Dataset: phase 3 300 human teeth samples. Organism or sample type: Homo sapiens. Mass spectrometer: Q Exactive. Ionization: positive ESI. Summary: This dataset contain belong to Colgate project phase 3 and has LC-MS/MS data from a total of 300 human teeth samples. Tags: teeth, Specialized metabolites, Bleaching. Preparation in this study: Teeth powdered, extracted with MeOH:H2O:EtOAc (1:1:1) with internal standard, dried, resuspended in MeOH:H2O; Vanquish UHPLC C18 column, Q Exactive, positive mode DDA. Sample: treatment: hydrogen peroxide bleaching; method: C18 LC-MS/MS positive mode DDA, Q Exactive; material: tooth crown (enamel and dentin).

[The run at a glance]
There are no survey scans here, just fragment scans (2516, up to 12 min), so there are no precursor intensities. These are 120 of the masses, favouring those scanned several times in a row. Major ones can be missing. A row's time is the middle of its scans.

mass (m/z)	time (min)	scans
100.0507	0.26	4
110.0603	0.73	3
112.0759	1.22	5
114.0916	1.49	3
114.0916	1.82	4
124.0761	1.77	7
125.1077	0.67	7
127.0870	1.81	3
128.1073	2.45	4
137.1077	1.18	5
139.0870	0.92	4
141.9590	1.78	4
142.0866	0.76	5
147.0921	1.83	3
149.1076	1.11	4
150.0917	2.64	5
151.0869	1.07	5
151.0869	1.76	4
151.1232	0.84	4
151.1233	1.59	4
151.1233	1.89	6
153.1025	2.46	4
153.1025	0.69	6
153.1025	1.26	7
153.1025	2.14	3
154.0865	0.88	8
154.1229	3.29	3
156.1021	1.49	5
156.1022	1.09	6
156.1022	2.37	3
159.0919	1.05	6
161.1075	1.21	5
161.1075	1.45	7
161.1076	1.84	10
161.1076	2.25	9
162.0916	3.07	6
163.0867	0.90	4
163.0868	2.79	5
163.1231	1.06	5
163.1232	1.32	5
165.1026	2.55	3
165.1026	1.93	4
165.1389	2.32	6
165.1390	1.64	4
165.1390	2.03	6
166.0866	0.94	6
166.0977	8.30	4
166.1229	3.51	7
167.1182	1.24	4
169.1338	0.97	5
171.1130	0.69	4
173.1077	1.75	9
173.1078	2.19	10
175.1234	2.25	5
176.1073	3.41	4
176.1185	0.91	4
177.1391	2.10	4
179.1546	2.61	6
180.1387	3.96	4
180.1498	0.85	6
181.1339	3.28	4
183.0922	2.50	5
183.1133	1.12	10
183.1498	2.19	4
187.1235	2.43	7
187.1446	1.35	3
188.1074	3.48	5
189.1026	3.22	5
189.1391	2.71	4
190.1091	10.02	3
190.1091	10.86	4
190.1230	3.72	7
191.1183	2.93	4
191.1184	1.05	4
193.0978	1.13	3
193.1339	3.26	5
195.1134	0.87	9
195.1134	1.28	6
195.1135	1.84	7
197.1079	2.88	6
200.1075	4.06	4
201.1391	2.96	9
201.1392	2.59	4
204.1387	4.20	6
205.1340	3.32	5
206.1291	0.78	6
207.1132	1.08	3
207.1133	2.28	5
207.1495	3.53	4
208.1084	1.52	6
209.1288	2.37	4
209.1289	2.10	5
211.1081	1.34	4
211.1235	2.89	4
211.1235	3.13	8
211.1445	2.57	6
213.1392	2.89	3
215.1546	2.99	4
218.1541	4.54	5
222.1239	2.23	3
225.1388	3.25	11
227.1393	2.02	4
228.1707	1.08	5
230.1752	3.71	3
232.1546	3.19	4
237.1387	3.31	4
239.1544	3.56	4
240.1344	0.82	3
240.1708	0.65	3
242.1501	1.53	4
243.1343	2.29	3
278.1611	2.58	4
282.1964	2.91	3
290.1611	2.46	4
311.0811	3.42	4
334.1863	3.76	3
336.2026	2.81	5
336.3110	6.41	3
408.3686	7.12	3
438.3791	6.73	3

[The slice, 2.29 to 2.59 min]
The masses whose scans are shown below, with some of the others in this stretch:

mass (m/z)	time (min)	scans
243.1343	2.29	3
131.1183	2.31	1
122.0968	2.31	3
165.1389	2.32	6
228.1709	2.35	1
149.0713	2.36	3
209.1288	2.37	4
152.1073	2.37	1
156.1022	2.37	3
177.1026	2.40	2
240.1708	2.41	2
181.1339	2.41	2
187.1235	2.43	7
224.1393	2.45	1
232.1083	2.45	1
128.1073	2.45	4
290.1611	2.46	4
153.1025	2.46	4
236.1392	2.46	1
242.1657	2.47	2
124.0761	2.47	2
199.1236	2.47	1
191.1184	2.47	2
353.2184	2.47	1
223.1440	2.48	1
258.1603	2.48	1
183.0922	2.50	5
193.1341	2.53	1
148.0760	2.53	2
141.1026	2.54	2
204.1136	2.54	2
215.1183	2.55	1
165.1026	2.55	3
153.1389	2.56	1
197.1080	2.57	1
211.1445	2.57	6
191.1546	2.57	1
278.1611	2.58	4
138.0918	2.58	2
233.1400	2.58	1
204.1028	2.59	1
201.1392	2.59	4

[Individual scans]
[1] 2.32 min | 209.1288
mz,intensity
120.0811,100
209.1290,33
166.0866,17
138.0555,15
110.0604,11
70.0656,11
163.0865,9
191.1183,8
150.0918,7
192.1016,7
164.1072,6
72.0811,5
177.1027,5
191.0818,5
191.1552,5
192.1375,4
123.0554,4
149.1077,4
Composition C11H17N2O2+; not identified further. Estimated probability 1.00.
Peak formulas, by exact mass: 209.1290: C11H17N2O2+ (precursor); 192.1016: C11H14NO2+ loss of NH3; 191.1183: C11H15N2O+ loss of H2O; 177.1027: C10H13N2O+ loss of CH4O; 166.0866: C9H12NO2+ loss of C2H5N; 164.1072: C10H14NO+ loss of CH3NO; 163.0865: C9H11N2O+ loss of C2H6O; 150.0918: C9H12NO+ loss of C2H5NO; 138.0555: C7H8NO2+ loss of C4H9N; 120.0811: C8H10N+ loss of C3H7NO2; 110.0604: C6H8NO+ loss of C5H9NO; 72.0811: C4H10N+ loss of C7H7NO2; 70.0656: C4H8N+ loss of C7H9NO2

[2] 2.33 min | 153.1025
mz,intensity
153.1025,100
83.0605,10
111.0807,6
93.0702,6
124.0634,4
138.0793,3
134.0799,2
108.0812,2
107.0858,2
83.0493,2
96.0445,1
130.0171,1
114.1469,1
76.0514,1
Composition C8H13N2O+; not identified further. Estimated probability 0.99.
Peak formulas, by exact mass: 153.1025: C8H13N2O+ (precursor); 138.0793: C7H10N2O+•; 124.0634: C6H8N2O+•; 111.0807: C7H11O+ loss of CH2N2; 108.0812: C7H10N+ loss of CH3NO; 96.0445: C5H6NO+ loss of C3H7N; 93.0702: C7H9+ loss of CH4N2O; 83.0605: C4H7N2+ loss of C4H6O; 83.0493: C5H7O+ loss of C3H6N2

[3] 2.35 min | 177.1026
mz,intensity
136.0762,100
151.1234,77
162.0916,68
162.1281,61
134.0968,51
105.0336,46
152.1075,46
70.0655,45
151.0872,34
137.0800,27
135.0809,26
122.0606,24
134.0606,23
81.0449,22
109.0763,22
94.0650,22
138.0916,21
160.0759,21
Ion formula probably C10H13N2O+. A better scan would help confirm this. Estimated probability 0.78.
Peak formulas, by exact mass: 160.0759: C10H10NO+ loss of NH3; 151.0872: C8H11N2O+ loss of C2H2; 138.0916: C8H12NO+ loss of C2HN; 136.0762: C8H10NO+ loss of C2H3N; 135.0809: C9H11O+ loss of CH2N2; 134.0968: C9H12N+ loss of HNCO; 134.0606: C8H8NO+ loss of C2H5N; 122.0606: C7H8NO+ loss of C3H5N; 109.0763: C6H9N2+ loss of C4H4O; 105.0336: C7H5O+ loss of C3H8N2; 94.0650: C6H8N+ loss of C4H5NO; 81.0449: C4H5N2+ loss of C6H8O; 70.0655: C4H8N+ loss of C6H5NO

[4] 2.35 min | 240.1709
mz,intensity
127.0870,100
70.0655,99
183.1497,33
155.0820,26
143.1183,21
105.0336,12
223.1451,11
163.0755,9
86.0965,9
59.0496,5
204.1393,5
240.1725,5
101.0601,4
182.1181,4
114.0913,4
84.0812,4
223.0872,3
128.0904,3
Composition C12H22N3O2+; not identified further. Estimated probability 0.99.
Peak formulas, by exact mass: 240.1725: C12H22N3O2+ (precursor); 223.1451: C12H19N2O2+ loss of NH3; 183.1497: C10H19N2O+ loss of C2H3NO; 182.1181: C10H16NO2+ loss of C2H6N2; 155.0820: C7H11N2O2+ loss of C5H11N; 143.1183: C7H15N2O+ loss of C5H7NO; 127.0870: C6H11N2O+ loss of C6H11NO; 105.0336: C7H5O+; 101.0601: C5H9O2+ loss of C7H13N3; 86.0965: C5H12N+ loss of C7H10N2O2; 70.0655: C4H8N+ loss of C8H14N2O2; 59.0496: C3H7O+ loss of C9H15N3O

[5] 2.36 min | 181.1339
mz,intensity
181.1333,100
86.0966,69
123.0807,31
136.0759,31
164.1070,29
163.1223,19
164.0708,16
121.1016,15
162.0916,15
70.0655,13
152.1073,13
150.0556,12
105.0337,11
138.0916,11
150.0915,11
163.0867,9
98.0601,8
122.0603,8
Composition C10H17N2O+; not identified further. Estimated probability 0.98.
Peak formulas, by exact mass: 181.1333: C10H17N2O+ (precursor); 164.1070: C10H14NO+ loss of NH3; 152.1073: C9H14NO+ loss of CH3N; 150.0915: C9H12NO+ loss of CH5N; 138.0916: C8H12NO+ loss of C2H5N; 136.0759: C8H10NO+ loss of C2H7N; 123.0807: C8H11O+ loss of C2H6N2; 122.0603: C7H8NO+ loss of C3H9N; 121.1016: C9H13+ loss of CH4N2O; 98.0601: C5H8NO+ loss of C5H9N; 86.0966: C5H12N+ loss of C5H5NO; 70.0655: C4H8N+ loss of C6H9NO

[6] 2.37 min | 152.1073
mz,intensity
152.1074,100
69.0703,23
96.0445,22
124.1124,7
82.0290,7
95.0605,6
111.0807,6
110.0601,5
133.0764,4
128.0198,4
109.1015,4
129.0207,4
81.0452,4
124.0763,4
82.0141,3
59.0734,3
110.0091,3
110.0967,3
Ion formula probably C9H14NO+. Estimated probability 0.90.
Peak formulas, by exact mass: 152.1074: C9H14NO+ (precursor); 124.1124: C8H14N+ loss of CO; 124.0763: C7H10NO+ loss of C2H4; 111.0807: C7H11O+ loss of C2H3N; 110.0967: C7H12N+ loss of C2H2O; 110.0601: C6H8NO+ loss of C3H6; 109.1015: C8H13+ loss of HNCO; 96.0445: C5H6NO+ loss of C4H8; 82.0290: C4H4NO+ loss of C5H10; 69.0703: C5H9+ loss of C4H5NO

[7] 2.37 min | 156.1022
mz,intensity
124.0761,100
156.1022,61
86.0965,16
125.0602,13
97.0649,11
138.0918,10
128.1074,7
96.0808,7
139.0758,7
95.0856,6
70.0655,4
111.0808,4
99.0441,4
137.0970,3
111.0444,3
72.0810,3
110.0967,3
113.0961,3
Composition C8H14NO2+; not identified further. Estimated probability 1.00.
Peak formulas, by exact mass: 156.1022: C8H14NO2+ (precursor); 139.0758: C8H11O2+ loss of NH3; 138.0918: C8H12NO+ loss of H2O; 128.1074: C7H14NO+ loss of CO; 125.0602: C7H9O2+ loss of CH5N; 124.0761: C7H10NO+ loss of CH4O; 111.0808: C7H11O+ loss of CH3NO; 97.0649: C6H9O+ loss of C2H5NO; 96.0808: C6H10N+ loss of C2H4O2; 95.0856: C7H11+ loss of CH3NO2; 86.0965: C5H12N+ loss of C3H2O2; 70.0655: C4H8N+ loss of C4H6O2

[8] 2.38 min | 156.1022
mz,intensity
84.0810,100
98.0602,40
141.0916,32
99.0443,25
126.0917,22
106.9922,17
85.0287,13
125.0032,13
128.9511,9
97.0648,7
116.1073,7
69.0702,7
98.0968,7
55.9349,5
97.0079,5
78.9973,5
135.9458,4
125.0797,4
Composition C8H14NO2+; not identified further. Estimated probability 0.99.
Peak formulas, by exact mass: 126.0917: C7H12NO+ loss of CH2O; 99.0443: C5H7O2+ loss of C3H7N; 98.0968: C6H12N+ loss of C2H2O2; 98.0602: C5H8NO+ loss of C3H6O; 97.0648: C6H9O+ loss of C2H5NO; 85.0287: C4H5O2+ loss of C4H9N; 84.0810: C5H10N+ loss of C3H4O2; 69.0702: C5H9+ loss of C3H5NO2

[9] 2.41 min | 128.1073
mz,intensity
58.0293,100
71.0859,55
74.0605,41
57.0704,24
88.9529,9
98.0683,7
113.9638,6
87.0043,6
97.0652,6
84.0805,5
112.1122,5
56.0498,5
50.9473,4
Composition C7H14NO+; not identified further. Estimated probability 0.96.
Peak formulas, by exact mass: 97.0652: C6H9O+ loss of CH5N; 84.0805: C5H10N+ loss of C2H4O; 74.0605: C3H8NO+ loss of C4H6; 71.0859: C5H11+ loss of C2H3NO; 58.0293: C2H4NO+ loss of C5H10; 57.0704: C4H9+ loss of C3H5NO; 56.0498: C3H6N+ loss of C4H8O

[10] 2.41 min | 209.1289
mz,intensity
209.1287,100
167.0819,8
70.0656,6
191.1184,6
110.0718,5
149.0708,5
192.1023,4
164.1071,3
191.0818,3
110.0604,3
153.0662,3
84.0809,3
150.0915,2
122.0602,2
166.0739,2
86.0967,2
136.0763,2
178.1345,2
Composition C11H17N2O2+; not identified further. Estimated probability 0.97.
Peak formulas, by exact mass: 209.1287: C11H17N2O2+ (precursor); 192.1023: C11H14NO2+ loss of NH3; 191.1184: C11H15N2O+ loss of H2O; 167.0819: C8H11N2O2+ loss of C3H6; 166.0739: C8H10N2O2+•; 164.1071: C10H14NO+ loss of CH3NO; 153.0662: C7H9N2O2+ loss of C4H8; 150.0915: C9H12NO+ loss of C2H5NO; 149.0708: C8H9N2O+ loss of C3H8O; 136.0763: C8H10NO+ loss of C3H7NO; 122.0602: C7H8NO+ loss of C4H9NO; 110.0604: C6H8NO+ loss of C5H9NO; 86.0967: C5H12N+ loss of C6H5NO2; 84.0809: C5H10N+ loss of C6H7NO2; 70.0656: C4H8N+ loss of C7H9NO2

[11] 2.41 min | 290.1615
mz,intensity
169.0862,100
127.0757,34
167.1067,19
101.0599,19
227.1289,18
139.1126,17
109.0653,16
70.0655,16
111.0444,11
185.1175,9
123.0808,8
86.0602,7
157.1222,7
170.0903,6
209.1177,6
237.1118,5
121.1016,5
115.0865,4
Ion C13H24NO6+, likely [M+NH4]+ of C13H20O6; structure open. Estimated probability 0.91.
Chance of each structure for C13H20O6 [M+NH4]+: 0.05 6,8-dioxotridecanedioic acid, O=C(O)CCCCC(=O)CC(=O)CCCCC(=O)O; 0.03 CCC1CC(=O)OC(C)CC(=O)OC(C)CC(=O)O1; 0.03 CC(C)(CC(=O)CC(=O)CC(C)(C)C(=O)O)C(=O)O (in silico); 0.89 something else
Peak formulas, by exact mass: 237.1118: C13H17O4+ loss of 2 H2O + NH3; 227.1289: C12H19O4+ loss of CH5NO2; 209.1177: C12H17O3+; 185.1175: C10H17O3+ loss of C3H7NO3; 169.0862: C9H13O3+ loss of C4H11NO3; 167.1067: C10H15O2+ loss of C3H9NO4; 157.1222: C9H17O2+ loss of C4H7NO4; 139.1126: C9H15O+ loss of C4H9NO5; 127.0757: C7H11O2+ loss of C6H13NO4; 123.0808: C8H11O+ loss of C5H13NO5; 121.1016: C9H13+ loss of C4H11NO6; 111.0444: C6H7O2+ loss of C7H17NO4; 109.0653: C7H9O+ loss of C6H15NO5; 101.0599: C5H9O2+ loss of C8H15NO4

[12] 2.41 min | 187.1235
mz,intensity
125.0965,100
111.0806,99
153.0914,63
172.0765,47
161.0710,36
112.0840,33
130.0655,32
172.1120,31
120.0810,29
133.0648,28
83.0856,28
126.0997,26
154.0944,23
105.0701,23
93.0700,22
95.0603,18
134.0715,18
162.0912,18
Ion formula probably C12H15N2+. The call may need more than this one scan. Some main peaks are unassigned, so the spectrum may be mixed.

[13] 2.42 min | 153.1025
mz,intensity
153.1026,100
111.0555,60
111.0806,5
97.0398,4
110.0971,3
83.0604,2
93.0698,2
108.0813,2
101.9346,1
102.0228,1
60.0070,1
Composition C8H13N2O+; not identified further. Estimated probability 0.99.
Peak formulas, by exact mass: 153.1026: C8H13N2O+ (precursor); 111.0806: C7H11O+ loss of CH2N2; 111.0555: C5H7N2O+ loss of C3H6; 110.0971: C7H12N+ loss of HNCO; 97.0398: C4H5N2O+ loss of C4H8; 83.0604: C4H7N2+ loss of C4H6O

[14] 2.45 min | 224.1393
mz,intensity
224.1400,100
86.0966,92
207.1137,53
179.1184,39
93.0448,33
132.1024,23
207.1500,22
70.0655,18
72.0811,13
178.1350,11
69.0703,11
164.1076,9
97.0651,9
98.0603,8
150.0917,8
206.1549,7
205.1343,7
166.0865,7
Ion C11H18N3O2+, likely [M+H]+ of C11H17N3O2; structure open. Estimated probability 0.80.
Peak formulas, by exact mass: 224.1400: C11H18N3O2+ (precursor); 207.1137: C11H15N2O2+ loss of NH3; 179.1184: C10H15N2O+ loss of CH3NO; 178.1350: C10H16N3+ loss of CH2O2; 166.0865: C9H12NO2+ loss of C2H6N2; 164.1076: C10H14NO+ loss of CH4N2O; 150.0917: C9H12NO+ loss of C2H6N2O; 132.1024: C6H14NO2+ loss of C5H4N2; 98.0603: C5H8NO+ loss of C6H10N2O; 97.0651: C6H9O+ loss of C5H9N3O; 93.0448: C5H5N2+ loss of C6H13NO2; 86.0966: C5H12N+ loss of C6H6N2O2; 72.0811: C4H10N+ loss of C7H8N2O2; 70.0655: C4H8N+ loss of C7H10N2O2; 69.0703: C5H9+ loss of C6H9N3O2

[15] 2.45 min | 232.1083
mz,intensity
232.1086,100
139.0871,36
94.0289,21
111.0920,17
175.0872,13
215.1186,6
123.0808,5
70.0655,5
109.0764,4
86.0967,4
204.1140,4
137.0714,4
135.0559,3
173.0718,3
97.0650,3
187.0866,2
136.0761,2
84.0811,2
Ion C12H14N3O2+, likely [M+H]+ of C12H13N3O2; structure open. Estimated probability 0.94.
Peak formulas, by exact mass: 232.1086: C12H14N3O2+ (precursor); 204.1140: C11H14N3O+ loss of CO; 187.0866: C11H11N2O+ loss of CH3NO; 175.0872: C10H11N2O+ loss of C2H3NO; 173.0718: C10H9N2O+ loss of C2H5NO; 139.0871: C7H11N2O+ loss of C5H3NO; 137.0714: C7H9N2O+ loss of C5H5NO; 136.0761: C8H10NO+ loss of C4H4N2O; 135.0559: C7H7N2O+ loss of C5H7NO; 123.0808: C8H11O+ loss of C4H3N3O; 111.0920: C6H11N2+ loss of C6H3NO2; 109.0764: C6H9N2+ loss of C6H5NO2; 97.0650: C6H9O+ loss of C6H5N3O; 94.0289: C5H4NO+ loss of C7H10N2O; 84.0811: C5H10N+ loss of C7H4N2O2; 70.0655: C4H8N+ loss of C8H6N2O2

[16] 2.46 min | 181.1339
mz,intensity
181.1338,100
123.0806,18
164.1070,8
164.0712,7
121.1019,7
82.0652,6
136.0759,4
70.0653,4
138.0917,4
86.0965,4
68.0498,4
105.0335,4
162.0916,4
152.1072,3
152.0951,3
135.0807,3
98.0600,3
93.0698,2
Composition C10H17N2O+; not identified further. Estimated probability 0.99.
Peak formulas, by exact mass: 181.1338: C10H17N2O+ (precursor); 164.1070: C10H14NO+ loss of NH3; 152.1072: C9H14NO+ loss of CH3N; 152.0951: C8H12N2O+•; 138.0917: C8H12NO+ loss of C2H5N; 136.0759: C8H10NO+ loss of C2H7N; 135.0807: C9H11O+ loss of CH6N2; 123.0806: C8H11O+ loss of C2H6N2; 121.1019: C9H13+ loss of CH4N2O; 98.0600: C5H8NO+ loss of C5H9N; 93.0698: C7H9+ loss of C3H8N2O; 86.0965: C5H12N+ loss of C5H5NO; 82.0652: C5H8N+ loss of C5H9NO; 70.0653: C4H8N+ loss of C6H9NO; 68.0498: C4H6N+ loss of C6H11NO

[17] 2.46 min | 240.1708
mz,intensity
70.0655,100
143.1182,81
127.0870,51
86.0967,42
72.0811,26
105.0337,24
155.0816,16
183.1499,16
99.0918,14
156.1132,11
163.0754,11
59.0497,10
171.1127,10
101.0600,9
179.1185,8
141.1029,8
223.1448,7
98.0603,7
Composition C12H22N3O2+; not identified further. Estimated probability 0.98. Class: Carboxylic acids and derivatives.
Peak formulas, by exact mass: 223.1448: C12H19N2O2+ loss of NH3; 183.1499: C10H19N2O+ loss of C2H3NO; 179.1185: C10H15N2O+ loss of C2H7NO; 171.1127: C8H15N2O2+ loss of C4H7N; 156.1132: C7H14N3O+ loss of C5H8O; 155.0816: C7H11N2O2+ loss of C5H11N; 143.1182: C7H15N2O+ loss of C5H7NO; 141.1029: C7H13N2O+ loss of C5H9NO; 127.0870: C6H11N2O+ loss of C6H11NO; 105.0337: C7H5O+; 101.0600: C5H9O2+ loss of C7H13N3; 99.0918: C5H11N2+ loss of C7H11NO2; 98.0603: C5H8NO+ loss of C7H14N2O; 86.0967: C5H12N+ loss of C7H10N2O2; 72.0811: C4H10N+ loss of C8H12N2O2; 70.0655: C4H8N+ loss of C8H14N2O2; 59.0497: C3H7O+ loss of C9H15N3O

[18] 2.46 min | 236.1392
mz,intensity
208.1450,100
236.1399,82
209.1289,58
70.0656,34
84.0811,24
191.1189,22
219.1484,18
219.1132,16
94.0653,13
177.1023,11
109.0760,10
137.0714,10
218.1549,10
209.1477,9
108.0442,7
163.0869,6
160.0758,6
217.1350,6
Composition C12H18N3O2+; not identified further. Estimated probability 0.91.
Peak formulas, by exact mass: 236.1399: C12H18N3O2+ (precursor); 219.1132: C12H15N2O2+ loss of NH3; 209.1289: C11H17N2O2+ loss of HCN; 208.1450: C11H18N3O+ loss of CO; 191.1189: C11H15N2O+ loss of CH3NO; 177.1023: C10H13N2O+ loss of C2H5NO; 163.0869: C9H11N2O+ loss of C3H7NO; 160.0758: C10H10NO+ loss of C2H8N2O; 137.0714: C7H9N2O+ loss of C5H9NO; 109.0760: C6H9N2+ loss of C6H9NO2; 108.0442: C6H6NO+ loss of C6H12N2O; 94.0653: C6H8N+ loss of C6H10N2O2; 84.0811: C5H10N+ loss of C7H8N2O2; 70.0656: C4H8N+ loss of C8H10N2O2

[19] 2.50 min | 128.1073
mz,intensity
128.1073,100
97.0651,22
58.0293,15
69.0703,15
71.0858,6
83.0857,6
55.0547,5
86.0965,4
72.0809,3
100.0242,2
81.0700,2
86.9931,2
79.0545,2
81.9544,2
Composition C7H14NO+; not identified further. Estimated probability 1.00.
Peak formulas, by exact mass: 128.1073: C7H14NO+ (precursor); 97.0651: C6H9O+ loss of CH5N; 86.0965: C5H12N+ loss of C2H2O; 83.0857: C6H11+ loss of CH3NO; 81.0700: C6H9+ loss of CH5NO; 79.0545: C6H7+; 72.0809: C4H10N+ loss of C3H4O; 71.0858: C5H11+ loss of C2H3NO; 69.0703: C5H9+ loss of C2H5NO; 58.0293: C2H4NO+ loss of C5H10; 55.0547: C4H7+ loss of C3H7NO

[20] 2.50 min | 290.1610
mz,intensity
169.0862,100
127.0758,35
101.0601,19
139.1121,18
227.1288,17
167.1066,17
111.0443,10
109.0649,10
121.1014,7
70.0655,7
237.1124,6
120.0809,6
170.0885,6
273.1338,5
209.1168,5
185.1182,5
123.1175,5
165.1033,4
Ion C13H24NO6+, likely [M+NH4]+ of C13H20O6; structure open. Estimated probability 0.92.
Chance of each structure for C13H20O6 [M+NH4]+: 0.05 6,8-dioxotridecanedioic acid, O=C(O)CCCCC(=O)CC(=O)CCCCC(=O)O; 0.03 CCC1CC(=O)OC(C)CC(=O)OC(C)CC(=O)O1; 0.03 CC(C)(CC(=O)CC(=O)CC(C)(C)C(=O)O)C(=O)O (in silico); 0.89 something else
Peak formulas, by exact mass: 273.1338: C13H21O6+ loss of NH3; 237.1124: C13H17O4+ loss of 2 H2O + NH3; 227.1288: C12H19O4+ loss of CH5NO2; 209.1168: C12H17O3+; 185.1182: C10H17O3+ loss of C3H7NO3; 169.0862: C9H13O3+ loss of C4H11NO3; 167.1066: C10H15O2+ loss of C3H9NO4; 139.1121: C9H15O+ loss of C4H9NO5; 127.0758: C7H11O2+ loss of C6H13NO4; 123.1175: C9H15+ loss of C4H9NO6; 121.1014: C9H13+ loss of C4H11NO6; 111.0443: C6H7O2+ loss of C7H17NO4; 109.0649: C7H9O+ loss of C6H15NO5; 101.0601: C5H9O2+ loss of C8H15NO4

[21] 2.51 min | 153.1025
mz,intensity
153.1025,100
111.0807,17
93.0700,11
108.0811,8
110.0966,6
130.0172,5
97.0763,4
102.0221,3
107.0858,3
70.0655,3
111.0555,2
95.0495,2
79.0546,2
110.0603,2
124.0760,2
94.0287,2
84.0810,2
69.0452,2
Composition C8H13N2O+; not identified further. Estimated probability 1.00.
Peak formulas, by exact mass: 153.1025: C8H13N2O+ (precursor); 124.0760: C7H10NO+ loss of CH3N; 111.0807: C7H11O+ loss of CH2N2; 111.0555: C5H7N2O+ loss of C3H6; 110.0966: C7H12N+ loss of HNCO; 110.0603: C6H8NO+ loss of C2H5N; 108.0811: C7H10N+ loss of CH3NO; 97.0763: C5H9N2+ loss of C3H4O; 95.0495: C6H7O+ loss of C2H6N2; 94.0287: C5H4NO+ loss of C3H9N; 93.0700: C7H9+ loss of CH4N2O; 84.0810: C5H10N+ loss of C3H3NO; 79.0546: C6H7+ loss of C2H6N2O; 70.0655: C4H8N+ loss of C4H5NO; 69.0452: C3H5N2+ loss of C5H8O

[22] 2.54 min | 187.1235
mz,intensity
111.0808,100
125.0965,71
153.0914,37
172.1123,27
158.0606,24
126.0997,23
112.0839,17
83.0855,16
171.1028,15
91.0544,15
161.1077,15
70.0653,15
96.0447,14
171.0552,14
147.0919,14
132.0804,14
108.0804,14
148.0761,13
Ion formula probably C12H15N2+. The call may need more than this one scan. Some main peaks are unassigned, so the spectrum may be mixed.

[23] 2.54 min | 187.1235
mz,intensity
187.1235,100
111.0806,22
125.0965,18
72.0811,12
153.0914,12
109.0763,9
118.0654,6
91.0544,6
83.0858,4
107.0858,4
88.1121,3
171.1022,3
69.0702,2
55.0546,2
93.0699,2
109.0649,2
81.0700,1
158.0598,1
Ion formula probably C12H15N2+. The call may need more than this one scan.

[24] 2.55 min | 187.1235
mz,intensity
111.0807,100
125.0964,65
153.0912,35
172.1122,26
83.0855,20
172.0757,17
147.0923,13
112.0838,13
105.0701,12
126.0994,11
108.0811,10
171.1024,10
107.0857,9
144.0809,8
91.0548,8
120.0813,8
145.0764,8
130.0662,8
Small ions: 172.1122 C12H14N+, 147.0923 C9H11N2+, 145.0764 C9H9N2+, 144.0809 C10H10N+, 120.0813 C8H10N+, 108.0811 C7H10N+, 107.0857 C8H11+, 105.0701 C8H9+, 91.0548 C7H7+, 83.0855 C6H11+.

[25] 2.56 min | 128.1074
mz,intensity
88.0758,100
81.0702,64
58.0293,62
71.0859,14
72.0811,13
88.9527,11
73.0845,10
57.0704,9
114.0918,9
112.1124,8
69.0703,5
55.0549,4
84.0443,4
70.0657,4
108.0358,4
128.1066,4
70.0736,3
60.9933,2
Composition C7H14NO+; not identified further. Estimated probability 0.96.
Peak formulas, by exact mass: 128.1066: C7H14NO+ (precursor); 114.0918: C6H12NO+ loss of CH2; 88.0758: C4H10NO+ loss of C3H4; 81.0702: C6H9+ loss of CH5NO; 72.0811: C4H10N+ loss of C3H4O; 71.0859: C5H11+ loss of C2H3NO; 69.0703: C5H9+ loss of C2H5NO; 58.0293: C2H4NO+ loss of C5H10; 57.0704: C4H9+ loss of C3H5NO; 55.0549: C4H7+ loss of C3H7NO

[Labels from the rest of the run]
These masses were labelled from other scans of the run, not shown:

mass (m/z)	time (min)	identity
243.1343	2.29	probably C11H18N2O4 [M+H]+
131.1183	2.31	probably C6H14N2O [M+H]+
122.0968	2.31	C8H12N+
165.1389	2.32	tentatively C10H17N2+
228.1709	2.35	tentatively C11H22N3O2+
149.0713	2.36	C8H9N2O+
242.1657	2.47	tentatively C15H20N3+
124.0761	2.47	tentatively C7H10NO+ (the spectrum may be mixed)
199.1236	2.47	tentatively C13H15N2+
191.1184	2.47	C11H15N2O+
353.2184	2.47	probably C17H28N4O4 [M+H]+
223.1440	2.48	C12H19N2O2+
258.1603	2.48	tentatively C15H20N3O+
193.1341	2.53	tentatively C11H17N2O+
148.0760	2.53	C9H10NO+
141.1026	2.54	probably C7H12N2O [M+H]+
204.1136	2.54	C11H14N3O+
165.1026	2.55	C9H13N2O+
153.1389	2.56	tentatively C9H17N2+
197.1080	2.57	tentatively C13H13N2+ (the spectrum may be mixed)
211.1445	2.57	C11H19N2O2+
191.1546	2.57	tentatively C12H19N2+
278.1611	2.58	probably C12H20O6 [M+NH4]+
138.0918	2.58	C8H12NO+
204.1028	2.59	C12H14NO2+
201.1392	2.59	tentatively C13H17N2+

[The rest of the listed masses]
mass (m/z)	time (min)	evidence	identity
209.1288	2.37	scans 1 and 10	C11H17N2O2+
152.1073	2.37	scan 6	tentatively C9H14NO+
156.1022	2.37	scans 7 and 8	C8H14NO2+
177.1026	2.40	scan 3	tentatively C10H13N2O+
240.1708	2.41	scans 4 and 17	C12H22N3O2+
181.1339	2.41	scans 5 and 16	C10H17N2O+
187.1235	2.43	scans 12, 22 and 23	tentatively C12H15N2+ (the spectrum may be mixed)
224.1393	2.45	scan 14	probably C11H17N3O2 [M+H]+
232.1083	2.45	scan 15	probably C12H13N3O2 [M+H]+
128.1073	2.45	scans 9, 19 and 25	C7H14NO+
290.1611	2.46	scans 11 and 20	probably C13H20O6 [M+NH4]+
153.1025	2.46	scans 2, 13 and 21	C8H13N2O+
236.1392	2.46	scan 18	C12H18N3O2+
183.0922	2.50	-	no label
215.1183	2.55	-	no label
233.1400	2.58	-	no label